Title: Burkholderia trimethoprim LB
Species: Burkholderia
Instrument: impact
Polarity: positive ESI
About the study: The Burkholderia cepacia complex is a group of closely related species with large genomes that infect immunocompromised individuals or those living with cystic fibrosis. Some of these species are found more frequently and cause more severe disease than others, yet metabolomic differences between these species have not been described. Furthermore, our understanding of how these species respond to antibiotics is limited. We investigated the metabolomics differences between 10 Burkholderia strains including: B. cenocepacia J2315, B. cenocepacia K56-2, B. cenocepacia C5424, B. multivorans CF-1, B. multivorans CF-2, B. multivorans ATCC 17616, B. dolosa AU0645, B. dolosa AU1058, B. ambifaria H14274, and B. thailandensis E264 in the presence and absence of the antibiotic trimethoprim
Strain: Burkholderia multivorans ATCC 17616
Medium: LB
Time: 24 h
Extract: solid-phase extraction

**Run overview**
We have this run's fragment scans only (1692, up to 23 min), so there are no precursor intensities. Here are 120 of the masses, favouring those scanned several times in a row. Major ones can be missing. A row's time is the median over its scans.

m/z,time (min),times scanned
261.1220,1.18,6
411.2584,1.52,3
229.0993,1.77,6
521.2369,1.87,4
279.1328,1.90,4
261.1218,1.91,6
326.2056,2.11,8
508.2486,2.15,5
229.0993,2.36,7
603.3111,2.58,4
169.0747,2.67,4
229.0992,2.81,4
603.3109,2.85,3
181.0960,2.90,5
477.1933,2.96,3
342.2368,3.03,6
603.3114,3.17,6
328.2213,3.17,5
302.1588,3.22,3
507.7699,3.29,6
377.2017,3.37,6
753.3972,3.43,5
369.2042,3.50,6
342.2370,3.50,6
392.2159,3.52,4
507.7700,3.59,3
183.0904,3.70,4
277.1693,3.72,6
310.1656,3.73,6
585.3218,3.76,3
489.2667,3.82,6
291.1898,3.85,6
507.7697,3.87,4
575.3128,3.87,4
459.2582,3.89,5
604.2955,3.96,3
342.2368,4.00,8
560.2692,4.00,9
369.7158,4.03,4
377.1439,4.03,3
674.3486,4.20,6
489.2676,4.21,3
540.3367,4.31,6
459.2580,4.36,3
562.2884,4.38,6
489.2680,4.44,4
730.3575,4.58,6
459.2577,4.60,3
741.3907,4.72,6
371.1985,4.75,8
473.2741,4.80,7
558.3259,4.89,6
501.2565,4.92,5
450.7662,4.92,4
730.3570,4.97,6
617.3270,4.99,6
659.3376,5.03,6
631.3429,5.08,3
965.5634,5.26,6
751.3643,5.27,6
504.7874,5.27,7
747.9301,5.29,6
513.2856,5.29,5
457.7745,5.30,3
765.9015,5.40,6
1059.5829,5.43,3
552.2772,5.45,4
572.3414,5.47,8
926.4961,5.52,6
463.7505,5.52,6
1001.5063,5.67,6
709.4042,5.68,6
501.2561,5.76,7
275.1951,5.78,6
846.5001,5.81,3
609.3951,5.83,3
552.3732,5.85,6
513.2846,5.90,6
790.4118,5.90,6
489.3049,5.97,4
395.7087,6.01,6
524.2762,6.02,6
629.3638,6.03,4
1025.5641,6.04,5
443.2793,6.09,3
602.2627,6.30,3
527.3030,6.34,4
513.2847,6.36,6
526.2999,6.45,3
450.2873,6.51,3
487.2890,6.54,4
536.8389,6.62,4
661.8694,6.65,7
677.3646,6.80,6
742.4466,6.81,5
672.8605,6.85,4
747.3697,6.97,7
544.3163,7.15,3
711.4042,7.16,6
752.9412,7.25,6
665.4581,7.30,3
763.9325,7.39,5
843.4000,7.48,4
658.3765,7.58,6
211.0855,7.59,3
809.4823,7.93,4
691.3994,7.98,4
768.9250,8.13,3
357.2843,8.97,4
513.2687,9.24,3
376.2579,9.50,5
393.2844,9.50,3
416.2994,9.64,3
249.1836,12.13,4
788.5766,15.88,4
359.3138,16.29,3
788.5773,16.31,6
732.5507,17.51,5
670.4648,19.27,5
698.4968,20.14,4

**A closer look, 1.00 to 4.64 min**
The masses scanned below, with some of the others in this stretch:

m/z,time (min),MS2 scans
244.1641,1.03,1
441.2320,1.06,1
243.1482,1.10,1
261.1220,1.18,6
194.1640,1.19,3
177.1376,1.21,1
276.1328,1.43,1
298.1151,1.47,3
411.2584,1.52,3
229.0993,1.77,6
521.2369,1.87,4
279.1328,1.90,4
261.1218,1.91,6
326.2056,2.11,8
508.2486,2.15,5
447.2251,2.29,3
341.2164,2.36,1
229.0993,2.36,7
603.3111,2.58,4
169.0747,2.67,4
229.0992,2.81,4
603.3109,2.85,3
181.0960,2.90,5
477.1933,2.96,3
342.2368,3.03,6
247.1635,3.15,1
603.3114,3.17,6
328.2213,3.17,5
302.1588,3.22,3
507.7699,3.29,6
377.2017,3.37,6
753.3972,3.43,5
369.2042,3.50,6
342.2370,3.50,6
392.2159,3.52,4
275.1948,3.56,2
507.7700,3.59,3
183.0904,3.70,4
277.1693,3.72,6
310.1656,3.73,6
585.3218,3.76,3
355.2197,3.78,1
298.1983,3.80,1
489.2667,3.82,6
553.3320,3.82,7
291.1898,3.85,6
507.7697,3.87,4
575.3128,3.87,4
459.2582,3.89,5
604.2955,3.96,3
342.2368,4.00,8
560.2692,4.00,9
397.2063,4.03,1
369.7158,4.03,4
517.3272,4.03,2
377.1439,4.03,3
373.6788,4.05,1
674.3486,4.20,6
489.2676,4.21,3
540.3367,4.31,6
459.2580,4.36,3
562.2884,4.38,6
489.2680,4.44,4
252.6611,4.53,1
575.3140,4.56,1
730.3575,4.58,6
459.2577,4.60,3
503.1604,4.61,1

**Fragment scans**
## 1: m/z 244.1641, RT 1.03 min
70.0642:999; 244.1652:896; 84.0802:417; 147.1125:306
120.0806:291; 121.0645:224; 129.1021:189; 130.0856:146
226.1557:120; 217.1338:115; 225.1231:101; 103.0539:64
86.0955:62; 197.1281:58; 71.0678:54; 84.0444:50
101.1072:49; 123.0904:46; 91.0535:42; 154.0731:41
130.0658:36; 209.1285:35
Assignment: Ion formula C11H22N3O3+; adduct and structure open. Estimated probability 1.00. Class: Carboxylic acids and derivatives.
Peaks:
- 70.0642 C4H8N+
- 84.0444 C4H6NO+
- 84.0802 C5H10N+
- 86.0955 C5H12N+
- 91.0535 C7H7+
- 101.1072 C5H13N2+
- 103.0539 C8H7+
- 121.0645 C8H9O+
- 123.0904 C7H11N2+
- 129.1021 C6H13N2O+
- 130.0856 C6H12NO2+
- 147.1125 C6H15N2O2+ (C5H7NO lost)
- 197.1281 C10H17N2O2+ (CH5NO lost)
- 244.1652 C11H22N3O3+ (precursor)

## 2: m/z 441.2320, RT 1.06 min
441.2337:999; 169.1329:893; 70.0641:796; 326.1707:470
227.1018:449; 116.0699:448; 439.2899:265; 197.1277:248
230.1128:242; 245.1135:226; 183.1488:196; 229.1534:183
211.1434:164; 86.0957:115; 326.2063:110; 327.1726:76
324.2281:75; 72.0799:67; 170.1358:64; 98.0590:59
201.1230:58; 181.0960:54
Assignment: Ion C20H33N4O7+, likely [M+H]+ of C20H32N4O7; structure open. Estimated probability 0.95. Class: Polypeptides.
Candidates for C20H32N4O7 [M+H]+, with the chance of each:
- 22% CC(C)C(NC(=O)C1CCCN1)C(=O)NC(CCC(=O)O)C(=O)N1CCCC1C(=O)O (in silico)
- 78% not listed
Peaks:
- 70.0641 C4H8N+
- 72.0799 C4H10N+
- 86.0957 C5H12N+
- 98.0590 C5H8NO+
- 116.0699 C5H10NO2+
- 169.1329 C9H17N2O+
- 181.0960 C9H13N2O2+
- 197.1277 C10H17N2O2+
- 201.1230 C9H17N2O3+
- 227.1018 C10H15N2O4+
- 230.1128 C9H16N3O4+
- 326.2063 C16H28N3O4+
- 441.2337 C20H33N4O7+ (precursor)

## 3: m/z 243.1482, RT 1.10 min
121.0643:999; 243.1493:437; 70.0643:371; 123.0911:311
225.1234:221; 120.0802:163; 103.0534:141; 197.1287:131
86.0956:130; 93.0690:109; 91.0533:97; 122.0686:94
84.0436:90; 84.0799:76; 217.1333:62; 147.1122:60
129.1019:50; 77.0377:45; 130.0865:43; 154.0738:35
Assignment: Ion formula C15H19N2O+; adduct and structure open. Estimated probability 0.99.
Peaks:
- 70.0643 C4H8N+
- 77.0377 C6H5+
- 84.0436 C4H6NO+
- 84.0799 C5H10N+
- 86.0956 C5H12N+
- 91.0533 C7H7+
- 93.0690 C7H9+
- 103.0534 C8H7+
- 121.0643 C8H9O+
- 123.0911 C7H11N2+
- 129.1019 C6H13N2O+
- 217.1333 C13H17N2O+ (C2H2 lost)
- 243.1493 C15H19N2O+ (precursor)

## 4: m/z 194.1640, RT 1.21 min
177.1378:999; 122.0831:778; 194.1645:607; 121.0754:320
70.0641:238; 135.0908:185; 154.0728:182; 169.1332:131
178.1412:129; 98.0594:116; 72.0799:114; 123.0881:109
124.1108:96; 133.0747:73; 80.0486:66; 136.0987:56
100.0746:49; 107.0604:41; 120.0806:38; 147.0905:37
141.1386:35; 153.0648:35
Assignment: Ion C11H20N3+, likely [M+H]+ of C11H19N3; structure open. Estimated probability 0.94.
Peaks:
- 70.0641 C4H8N+
- 72.0799 C4H10N+
- 80.0486 C5H6N+
- 107.0604 C6H7N2+ (C5H13N lost)
- 121.0754 C7H9N2+ (C4H11N lost)
- 122.0831 C7H10N2+•
- 124.1108 C8H14N+ (C3H6N2 lost)
- 135.0908 C8H11N2+ (C3H9N lost)
- 177.1378 C11H17N2+ (NH3 lost)
- 194.1645 C11H20N3+ (precursor)

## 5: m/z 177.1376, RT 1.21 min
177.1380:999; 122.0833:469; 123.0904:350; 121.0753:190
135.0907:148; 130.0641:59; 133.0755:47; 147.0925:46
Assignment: Elutes with scan 4, and the two masses fit one molecule, C11H19N3, as [M+H]+ there and [M+H-NH3]+ here. The ion is then C11H17N2+.
Peaks:
- 121.0753 C7H9N2+ (C4H8 lost)
- 122.0833 C7H10N2+•
- 123.0904 C7H11N2+ (C4H6 lost)
- 133.0755 C8H9N2+ (C3H8 lost)
- 135.0907 C8H11N2+ (C3H6 lost)
- 177.1380 C11H17N2+ (precursor)

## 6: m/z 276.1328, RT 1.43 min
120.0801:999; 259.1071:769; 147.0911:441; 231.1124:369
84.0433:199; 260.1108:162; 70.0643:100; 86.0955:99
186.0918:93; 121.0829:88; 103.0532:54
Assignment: Likely Cyclo(S-Phe-S-Gln), NC(=O)CCC1NC(=O)C(Cc2ccccc2)NC1=O or a close isomer (C14H17N3O3, [M+H]+). Estimated probability 0.70.
Peaks:
- 70.0643 C4H8N+
- 84.0433 C4H6NO+
- 86.0955 C5H12N+
- 103.0532 C8H7+
- 147.0911 C9H11N2+
- 231.1124 C13H15N2O2+ (CH3NO lost)
- 259.1071 C14H15N2O3+ (NH3 lost)

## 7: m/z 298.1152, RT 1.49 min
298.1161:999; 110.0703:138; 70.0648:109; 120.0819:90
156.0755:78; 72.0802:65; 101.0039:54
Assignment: Elutes with scan 6, and together they fit one molecule, C14H17N3O3, as [M+H]+ there and [M+Na]+ here. That would make the ion C14H17N3NaO3+.
Peaks:
- 70.0648 C4H8N+
- 72.0802 C4H10N+
- 110.0703 C5H8N3+
- 156.0755 C6H10N3O2+
- 298.1161 C14H17N3NaO3+ (precursor)

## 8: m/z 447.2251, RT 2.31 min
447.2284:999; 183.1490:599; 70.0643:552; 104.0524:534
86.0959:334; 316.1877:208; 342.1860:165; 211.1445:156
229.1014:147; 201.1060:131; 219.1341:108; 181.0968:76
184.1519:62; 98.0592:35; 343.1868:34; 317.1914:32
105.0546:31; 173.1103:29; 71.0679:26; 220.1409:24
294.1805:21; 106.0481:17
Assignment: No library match. Formula: undetermined. Low-mass fragments fit 86.0959 C5H12N+, 70.0643 C4H8N+. Often a marker: 86.0959 (leucine or isoleucine immonium), 70.0643 (proline immonium); isomers are possible.

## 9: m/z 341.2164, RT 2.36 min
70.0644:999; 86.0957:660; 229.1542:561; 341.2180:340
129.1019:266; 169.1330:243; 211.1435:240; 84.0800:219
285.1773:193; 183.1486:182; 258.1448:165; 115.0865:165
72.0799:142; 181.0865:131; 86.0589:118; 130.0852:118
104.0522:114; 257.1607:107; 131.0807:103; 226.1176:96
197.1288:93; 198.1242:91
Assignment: Ion C16H29N4O4+, likely [M+H]+ of C16H28N4O4; structure open. Estimated probability 0.92.
Peaks:
- 70.0644 C4H8N+
- 72.0799 C4H10N+
- 84.0800 C5H10N+
- 86.0589 C4H8NO+
- 86.0957 C5H12N+
- 115.0865 C5H11N2O+
- 129.1019 C6H13N2O+
- 130.0852 C6H12NO2+
- 131.0807 C5H11N2O2+
- 169.1330 C9H17N2O+
- 226.1176 C10H16N3O3+
- 341.2180 C16H29N4O4+ (precursor)

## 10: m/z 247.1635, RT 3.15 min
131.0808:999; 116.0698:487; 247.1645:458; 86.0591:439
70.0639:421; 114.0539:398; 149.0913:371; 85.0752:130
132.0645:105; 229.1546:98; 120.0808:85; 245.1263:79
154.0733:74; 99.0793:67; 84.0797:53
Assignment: Ion C11H23N2O4+, likely [M+H]+ of C11H22N2O4; structure open. Estimated probability 0.99. Class: Carboxylic acids and derivatives.
Candidates for C11H22N2O4 [M+H]+, with the chance of each:
- 19% 2-amino-5-[hexanoyl(hydroxy)amino]pentanoic acid, CCCCCC(=O)N(O)CCCC(N)C(=O)O
- 81% not listed
Peaks:
- 70.0639 C4H8N+
- 84.0797 C5H10N+
- 85.0752 C4H9N2+
- 86.0591 C4H8NO+
- 99.0793 C6H11O+
- 114.0539 C5H8NO2+
- 116.0698 C5H10NO2+
- 131.0808 C5H11N2O2+
- 132.0645 C5H10NO3+
- 149.0913 C5H13N2O3+ (C6H10O lost)
- 247.1645 C11H23N2O4+ (precursor)

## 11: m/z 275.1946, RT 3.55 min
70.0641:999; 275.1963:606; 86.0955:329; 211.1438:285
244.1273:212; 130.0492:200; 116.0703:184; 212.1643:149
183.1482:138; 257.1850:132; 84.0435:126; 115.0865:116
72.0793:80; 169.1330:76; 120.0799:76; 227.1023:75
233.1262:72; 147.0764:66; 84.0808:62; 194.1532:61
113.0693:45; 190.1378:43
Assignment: Ion C13H27N2O4+, likely [M+H]+ of C13H26N2O4; structure open. Estimated probability 0.87. Class: Carboxylic acids and derivatives.
Candidates for C13H26N2O4 [M+H]+, with the chance of each:
- 11% CCCCCC(O)CC(=O)NC(CCCN)C(=O)O (in silico)
- 89% not listed
Peaks:
- 70.0641 C4H8N+
- 84.0435 C4H6NO+
- 84.0808 C5H10N+
- 86.0955 C5H12N+
- 115.0865 C5H11N2O+
- 116.0703 C5H10NO2+
- 130.0492 C5H8NO3+
- 147.0764 C5H11N2O3+
- 169.1330 C9H17N2O+
- 194.1532 C12H20NO+
- 212.1643 C12H22NO2+ (CH5NO2 lost)
- 257.1850 C13H25N2O3+ (H2O lost)
- 275.1963 C13H27N2O4+ (precursor)

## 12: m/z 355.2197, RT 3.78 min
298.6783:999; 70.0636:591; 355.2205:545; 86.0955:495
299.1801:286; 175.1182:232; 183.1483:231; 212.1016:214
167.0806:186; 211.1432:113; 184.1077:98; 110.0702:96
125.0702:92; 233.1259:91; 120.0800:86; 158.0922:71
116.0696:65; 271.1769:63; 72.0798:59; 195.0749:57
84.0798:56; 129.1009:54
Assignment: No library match. Formula: undetermined. Low-mass fragments fit 125.0702 C6H9N2O+, 116.0696 C5H10NO2+, 110.0702 C5H8N3+, 86.0955 C5H12N+, 84.0798 C5H10N+, 72.0798 C4H10N+. Often a marker: 86.0955 (leucine or isoleucine immonium); isomers are possible.

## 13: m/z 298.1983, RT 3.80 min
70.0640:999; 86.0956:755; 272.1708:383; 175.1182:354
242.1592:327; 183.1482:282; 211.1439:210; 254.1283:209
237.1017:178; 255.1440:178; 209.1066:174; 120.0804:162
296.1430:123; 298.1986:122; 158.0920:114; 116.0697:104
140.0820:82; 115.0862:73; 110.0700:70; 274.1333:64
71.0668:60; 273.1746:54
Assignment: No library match. Formula: undetermined. Low-mass fragments fit 116.0697 C5H10NO2+, 86.0956 C5H12N+. Often a marker: 86.0956 (leucine or isoleucine immonium); isomers are possible.

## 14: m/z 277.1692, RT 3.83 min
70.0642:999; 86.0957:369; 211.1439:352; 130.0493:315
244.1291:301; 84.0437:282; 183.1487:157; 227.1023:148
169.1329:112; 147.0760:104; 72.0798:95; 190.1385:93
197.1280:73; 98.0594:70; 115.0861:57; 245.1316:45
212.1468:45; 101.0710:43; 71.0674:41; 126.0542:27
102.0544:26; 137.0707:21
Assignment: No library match. Formula: undetermined. Low-mass fragments fit 169.1329 C9H17N2O+, 115.0861 C5H11N2O+, 98.0594 C5H8NO+, 86.0957 C5H12N+, 84.0437 C4H6NO+, 72.0798 C4H10N+, 70.0642 C4H8N+. Often a marker: 86.0957 (leucine or isoleucine immonium), 84.0437 (glutamate or glutamine fragment), 70.0642 (proline immonium); isomers are possible.

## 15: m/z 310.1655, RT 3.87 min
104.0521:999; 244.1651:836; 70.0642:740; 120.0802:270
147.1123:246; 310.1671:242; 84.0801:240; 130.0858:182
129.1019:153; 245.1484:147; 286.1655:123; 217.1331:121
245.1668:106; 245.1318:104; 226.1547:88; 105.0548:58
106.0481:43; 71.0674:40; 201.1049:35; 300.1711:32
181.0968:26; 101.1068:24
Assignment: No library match. Formula: undetermined. Low-mass fragments fit 147.1123 C6H15N2O2+, 130.0858 C6H12NO2+, 129.1019 C6H13N2O+, 84.0801 C5H10N+, 70.0642 C4H8N+. Often a marker: 84.0801 (lysine or pipecolate immonium), 70.0642 (proline immonium); isomers are possible.

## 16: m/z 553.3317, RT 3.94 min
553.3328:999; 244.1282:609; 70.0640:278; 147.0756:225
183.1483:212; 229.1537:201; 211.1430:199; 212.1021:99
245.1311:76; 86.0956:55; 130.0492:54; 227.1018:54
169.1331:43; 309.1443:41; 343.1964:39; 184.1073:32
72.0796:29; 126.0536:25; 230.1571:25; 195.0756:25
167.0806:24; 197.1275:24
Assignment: Tentatively CC(C)CC(N)C(=O)N1CCCC1C(=O)NC(C(=O)N1CCCC1C(=O)NC(CCC(N)=O)C(=O)O)C(C)C or a related isomer (C26H44N6O7, [M+H]+). Estimated probability 0.52.
Peaks:
- 70.0640 C4H8N+
- 72.0796 C4H10N+
- 86.0956 C5H12N+
- 126.0536 C6H8NO2+
- 130.0492 C5H8NO3+
- 147.0756 C5H11N2O3+
- 169.1331 C9H17N2O+
- 184.1073 C8H14N3O2+
- 195.0756 C9H11N2O3+
- 212.1021 C9H14N3O3+
- 227.1018 C10H15N2O4+
- 244.1282 C10H18N3O4+
- 343.1964 C15H27N4O5+
- 553.3328 C26H45N6O7+ (precursor)

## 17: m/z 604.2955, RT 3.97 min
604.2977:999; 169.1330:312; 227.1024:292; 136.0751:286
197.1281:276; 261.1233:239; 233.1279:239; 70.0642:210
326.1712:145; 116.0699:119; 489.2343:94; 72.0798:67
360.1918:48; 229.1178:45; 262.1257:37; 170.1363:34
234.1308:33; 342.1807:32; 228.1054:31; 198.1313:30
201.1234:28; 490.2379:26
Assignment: Likely beta-casochemotide-1, CC(C)C(NC(=O)C1CCCN1C(=O)C(N)Cc1ccc(O)cc1)C(=O)NC(CCC(=O)O)C(=O)N1CCCC1C(=O)O or a close isomer (C29H41N5O9, [M+H]+). Estimated probability 0.77. Class: Polypeptides.
Peaks:
- 70.0642 C4H8N+
- 72.0798 C4H10N+
- 116.0699 C5H10NO2+
- 136.0751 C8H10NO+
- 169.1330 C9H17N2O+
- 197.1281 C10H17N2O2+
- 227.1024 C10H15N2O4+
- 229.1178 C10H17N2O4+
- 233.1279 C13H17N2O2+
- 604.2977 C29H42N5O9+ (precursor)

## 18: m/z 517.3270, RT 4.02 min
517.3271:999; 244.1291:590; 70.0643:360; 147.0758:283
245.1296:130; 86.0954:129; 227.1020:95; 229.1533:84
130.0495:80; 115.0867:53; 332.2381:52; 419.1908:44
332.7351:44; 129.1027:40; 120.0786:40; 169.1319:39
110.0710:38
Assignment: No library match. Formula: undetermined. Low-mass fragments fit 147.0758 C5H11N2O3+, 130.0495 C5H8NO3+, 115.0867 C5H11N2O+, 86.0954 C5H12N+, 70.0643 C4H8N+. Often a marker: 86.0954 (leucine or isoleucine immonium), 70.0643 (proline immonium); isomers are possible.

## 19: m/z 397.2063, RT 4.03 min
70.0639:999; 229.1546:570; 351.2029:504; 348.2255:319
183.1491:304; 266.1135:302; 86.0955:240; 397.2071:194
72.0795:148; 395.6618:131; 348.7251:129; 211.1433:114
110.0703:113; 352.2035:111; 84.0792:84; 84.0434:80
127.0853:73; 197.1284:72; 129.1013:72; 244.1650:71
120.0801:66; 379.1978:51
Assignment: Ion C18H29N4O6+, likely [M+H]+ of C18H28N4O6; structure open. Estimated probability 0.86. Class: Polypeptides.
Candidates for C18H28N4O6 [M+H]+, with the chance of each:
- 11% CCC(C)C(NC(=O)C1CCCN1C(=O)CNC(=O)C1CCC(=O)N1)C(=O)O (in silico)
- 3% CC(C)CC(NC(=O)C1CCCN1C(=O)CNC(=O)C1CCC(=O)N1)C(=O)O (in silico)
- 86% not listed
Peaks:
- 70.0639 C4H8N+
- 72.0795 C4H10N+
- 84.0434 C4H6NO+
- 86.0955 C5H12N+
- 110.0703 C5H8N3+
- 127.0853 C6H11N2O+
- 129.1013 C6H13N2O+
- 197.1284 C10H17N2O2+
- 244.1650 C11H22N3O3+
- 266.1135 C14H18O5+•
- 397.2071 C18H29N4O6+ (precursor)

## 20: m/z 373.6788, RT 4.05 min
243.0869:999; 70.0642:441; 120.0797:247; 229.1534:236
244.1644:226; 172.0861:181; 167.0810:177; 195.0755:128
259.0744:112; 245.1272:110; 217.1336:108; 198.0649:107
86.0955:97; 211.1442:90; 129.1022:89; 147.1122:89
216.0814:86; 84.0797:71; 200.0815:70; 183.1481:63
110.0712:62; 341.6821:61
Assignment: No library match. Formula: undetermined. Low-mass fragments fit 172.0861 C10H10N3+, 167.0810 C8H11N2O2+, 147.1122 C6H15N2O2+, 129.1022 C6H13N2O+, 86.0955 C5H12N+, 84.0797 C5H10N+, 70.0642 C4H8N+. Often a marker: 70.0642 (proline immonium); isomers are possible.

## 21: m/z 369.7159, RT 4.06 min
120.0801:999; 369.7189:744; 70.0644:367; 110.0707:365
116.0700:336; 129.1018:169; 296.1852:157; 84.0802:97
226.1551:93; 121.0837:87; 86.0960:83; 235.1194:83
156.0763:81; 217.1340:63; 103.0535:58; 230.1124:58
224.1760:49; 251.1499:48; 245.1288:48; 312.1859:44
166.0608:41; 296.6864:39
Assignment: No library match. Formula: undetermined. Low-mass fragments fit 129.1018 C6H13N2O+, 116.0700 C5H10NO2+, 110.0707 C5H8N3+, 103.0535 C8H7+, 86.0960 C5H12N+, 84.0802 C5H10N+, 70.0644 C4H8N+. Often a marker: 110.0707 (histidine immonium), 70.0644 (proline immonium); isomers are possible.

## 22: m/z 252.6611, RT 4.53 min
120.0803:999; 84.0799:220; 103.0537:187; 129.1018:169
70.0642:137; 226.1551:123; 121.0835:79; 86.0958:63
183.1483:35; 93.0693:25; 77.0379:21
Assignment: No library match. Formula: undetermined.

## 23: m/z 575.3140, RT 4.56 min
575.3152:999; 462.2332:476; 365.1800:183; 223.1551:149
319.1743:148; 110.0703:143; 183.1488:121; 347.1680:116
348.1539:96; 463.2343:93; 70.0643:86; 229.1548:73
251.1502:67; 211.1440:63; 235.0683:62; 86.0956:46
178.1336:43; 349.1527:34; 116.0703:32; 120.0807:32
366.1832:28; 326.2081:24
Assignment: Ion C26H44N6NaO7+, likely [M+Na]+ of C26H44N6O7; structure open. Estimated probability 0.77.
Peaks:
- 70.0643 C4H8N+
- 86.0956 C5H12N+
- 110.0703 C5H8N3+
- 116.0703 C5H10NO2+
- 178.1336 C10H16N3+
- 223.1551 C11H19N4O+
- 251.1502 C15H20N2Na+
- 326.2081 C19H29NNaO2+
- 347.1680 C15H24N4NaO4+
- 348.1539 C17H22N3O5+
- 365.1800 C17H25N4O5+
- 575.3152 C26H44N6NaO7+ (precursor)

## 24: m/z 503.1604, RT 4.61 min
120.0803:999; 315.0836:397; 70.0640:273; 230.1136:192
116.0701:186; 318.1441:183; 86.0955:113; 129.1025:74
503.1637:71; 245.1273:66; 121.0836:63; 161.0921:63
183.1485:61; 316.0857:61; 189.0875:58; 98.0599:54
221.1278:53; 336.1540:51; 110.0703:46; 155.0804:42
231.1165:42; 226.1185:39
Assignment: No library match. Formula candidates: C22H28N2NaO10+ 0.15. Low-mass fragments fit 116.0701 C5H10NO2+, 98.0599 C5H8NO+, 86.0955 C5H12N+.

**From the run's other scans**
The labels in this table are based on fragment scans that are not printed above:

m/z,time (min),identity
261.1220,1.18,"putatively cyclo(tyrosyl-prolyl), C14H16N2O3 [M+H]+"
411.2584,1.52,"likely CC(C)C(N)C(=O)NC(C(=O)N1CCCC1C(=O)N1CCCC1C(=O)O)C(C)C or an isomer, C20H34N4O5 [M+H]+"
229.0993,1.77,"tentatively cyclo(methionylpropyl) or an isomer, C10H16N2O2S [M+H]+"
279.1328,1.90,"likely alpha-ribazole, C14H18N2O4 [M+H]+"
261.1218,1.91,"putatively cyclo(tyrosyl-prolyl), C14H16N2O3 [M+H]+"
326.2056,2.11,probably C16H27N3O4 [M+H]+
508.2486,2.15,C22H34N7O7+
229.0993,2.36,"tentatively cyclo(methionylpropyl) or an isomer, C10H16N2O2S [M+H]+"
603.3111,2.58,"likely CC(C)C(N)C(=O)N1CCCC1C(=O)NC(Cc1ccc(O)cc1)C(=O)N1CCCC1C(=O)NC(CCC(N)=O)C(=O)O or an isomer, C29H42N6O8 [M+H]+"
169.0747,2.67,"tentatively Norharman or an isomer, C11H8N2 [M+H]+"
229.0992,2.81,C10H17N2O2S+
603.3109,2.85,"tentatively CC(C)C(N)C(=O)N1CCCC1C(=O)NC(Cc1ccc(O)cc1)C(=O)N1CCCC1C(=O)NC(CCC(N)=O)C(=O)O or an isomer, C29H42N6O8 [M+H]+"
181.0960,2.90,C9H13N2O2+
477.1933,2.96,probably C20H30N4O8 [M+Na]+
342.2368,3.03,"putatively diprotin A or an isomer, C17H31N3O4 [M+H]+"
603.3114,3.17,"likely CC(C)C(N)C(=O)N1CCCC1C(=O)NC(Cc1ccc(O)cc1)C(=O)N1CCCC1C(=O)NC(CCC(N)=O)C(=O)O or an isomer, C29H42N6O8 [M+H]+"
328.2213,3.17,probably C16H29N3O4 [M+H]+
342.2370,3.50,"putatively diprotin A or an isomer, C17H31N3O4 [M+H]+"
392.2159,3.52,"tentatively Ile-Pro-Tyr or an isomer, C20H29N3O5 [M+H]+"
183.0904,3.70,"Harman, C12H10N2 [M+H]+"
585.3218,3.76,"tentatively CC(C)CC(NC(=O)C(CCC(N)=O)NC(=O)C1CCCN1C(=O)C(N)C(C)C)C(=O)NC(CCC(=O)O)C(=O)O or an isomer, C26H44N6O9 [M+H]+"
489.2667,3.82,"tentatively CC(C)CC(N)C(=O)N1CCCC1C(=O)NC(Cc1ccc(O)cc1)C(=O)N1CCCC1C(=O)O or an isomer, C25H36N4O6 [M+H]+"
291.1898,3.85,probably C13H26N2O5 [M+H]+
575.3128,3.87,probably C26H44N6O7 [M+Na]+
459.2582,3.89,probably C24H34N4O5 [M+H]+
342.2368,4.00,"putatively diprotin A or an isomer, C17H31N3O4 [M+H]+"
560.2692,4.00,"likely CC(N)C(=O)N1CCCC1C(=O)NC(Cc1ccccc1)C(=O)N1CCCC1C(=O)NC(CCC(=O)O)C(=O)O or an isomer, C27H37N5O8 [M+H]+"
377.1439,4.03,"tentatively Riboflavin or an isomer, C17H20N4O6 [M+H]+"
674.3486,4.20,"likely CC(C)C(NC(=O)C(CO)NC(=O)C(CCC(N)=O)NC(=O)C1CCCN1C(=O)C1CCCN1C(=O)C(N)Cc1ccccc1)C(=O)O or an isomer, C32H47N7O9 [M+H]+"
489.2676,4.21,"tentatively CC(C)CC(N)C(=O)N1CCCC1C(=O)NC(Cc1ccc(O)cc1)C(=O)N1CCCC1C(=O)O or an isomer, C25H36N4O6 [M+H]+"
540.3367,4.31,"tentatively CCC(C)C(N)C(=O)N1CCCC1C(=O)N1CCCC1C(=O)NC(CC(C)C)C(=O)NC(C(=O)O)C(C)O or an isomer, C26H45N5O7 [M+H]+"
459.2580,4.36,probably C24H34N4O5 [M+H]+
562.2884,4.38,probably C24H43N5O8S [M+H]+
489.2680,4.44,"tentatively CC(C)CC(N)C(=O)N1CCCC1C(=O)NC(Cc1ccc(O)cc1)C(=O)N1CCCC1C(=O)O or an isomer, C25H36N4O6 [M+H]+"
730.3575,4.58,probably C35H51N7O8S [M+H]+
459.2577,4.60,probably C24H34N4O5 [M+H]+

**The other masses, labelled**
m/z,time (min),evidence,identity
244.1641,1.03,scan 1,C11H22N3O3+
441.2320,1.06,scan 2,probably C20H32N4O7 [M+H]+
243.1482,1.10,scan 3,C15H19N2O+
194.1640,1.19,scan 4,probably C11H19N3 [M+H]+
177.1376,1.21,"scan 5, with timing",probably [M+H-NH3]+ of the molecule that gives 194.1640 (C11H19N3)
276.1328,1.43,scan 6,"likely Cyclo(S-Phe-S-Gln) or an isomer, C14H17N3O3 [M+H]+"
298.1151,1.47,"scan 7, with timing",probably [M+Na]+ of the molecule that gives 276.1328 (likely Cyclo(S-Phe-S-Gln) or an isomer)
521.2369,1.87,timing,probably [2M+H]+ of the molecule that gives 261.1218 (putatively cyclo(tyrosyl-prolyl))
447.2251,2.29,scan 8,unknown
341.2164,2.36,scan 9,probably C16H28N4O4 [M+H]+
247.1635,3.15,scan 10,probably C11H22N2O4 [M+H]+
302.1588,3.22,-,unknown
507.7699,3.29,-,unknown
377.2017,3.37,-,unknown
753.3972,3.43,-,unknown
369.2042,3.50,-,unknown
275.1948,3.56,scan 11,probably C13H26N2O4 [M+H]+
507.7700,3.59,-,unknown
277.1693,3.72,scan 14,unknown
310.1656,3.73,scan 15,unknown
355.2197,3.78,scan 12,unknown
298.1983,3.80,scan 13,unknown
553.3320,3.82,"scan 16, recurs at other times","tentatively CC(C)CC(N)C(=O)N1CCCC1C(=O)NC(C(=O)N1CCCC1C(=O)NC(CCC(N)=O)C(=O)O)C(C)C or an isomer, C26H44N6O7 [M+H]+ (perhaps background, or a peak's tail)"
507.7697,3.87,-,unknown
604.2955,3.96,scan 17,"likely beta-casochemotide-1 or an isomer, C29H41N5O9 [M+H]+"
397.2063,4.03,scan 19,probably C18H28N4O6 [M+H]+
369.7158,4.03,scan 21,unknown
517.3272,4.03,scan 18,unknown
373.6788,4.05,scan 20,unknown
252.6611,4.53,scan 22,unknown
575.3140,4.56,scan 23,probably C26H44N6O7 [M+Na]+
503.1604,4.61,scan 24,unknown

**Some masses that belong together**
- At 1.19 min, 2 masses probably come from one molecule, C11H19N3: 194.1640 [M+H]+ and 177.1376 [M+H-NH3]+.
- At 1.43 min, 2 masses probably come from one molecule, likely Cyclo(S-Phe-S-Gln) or an isomer (C14H17N3O3): 276.1328 [M+H]+ and 298.1151 [M+Na]+.
- At 1.91 min, 2 masses probably come from one molecule, putatively cyclo(tyrosyl-prolyl) (C14H16N2O3): 261.1218 [M+H]+ and 521.2369 [2M+H]+.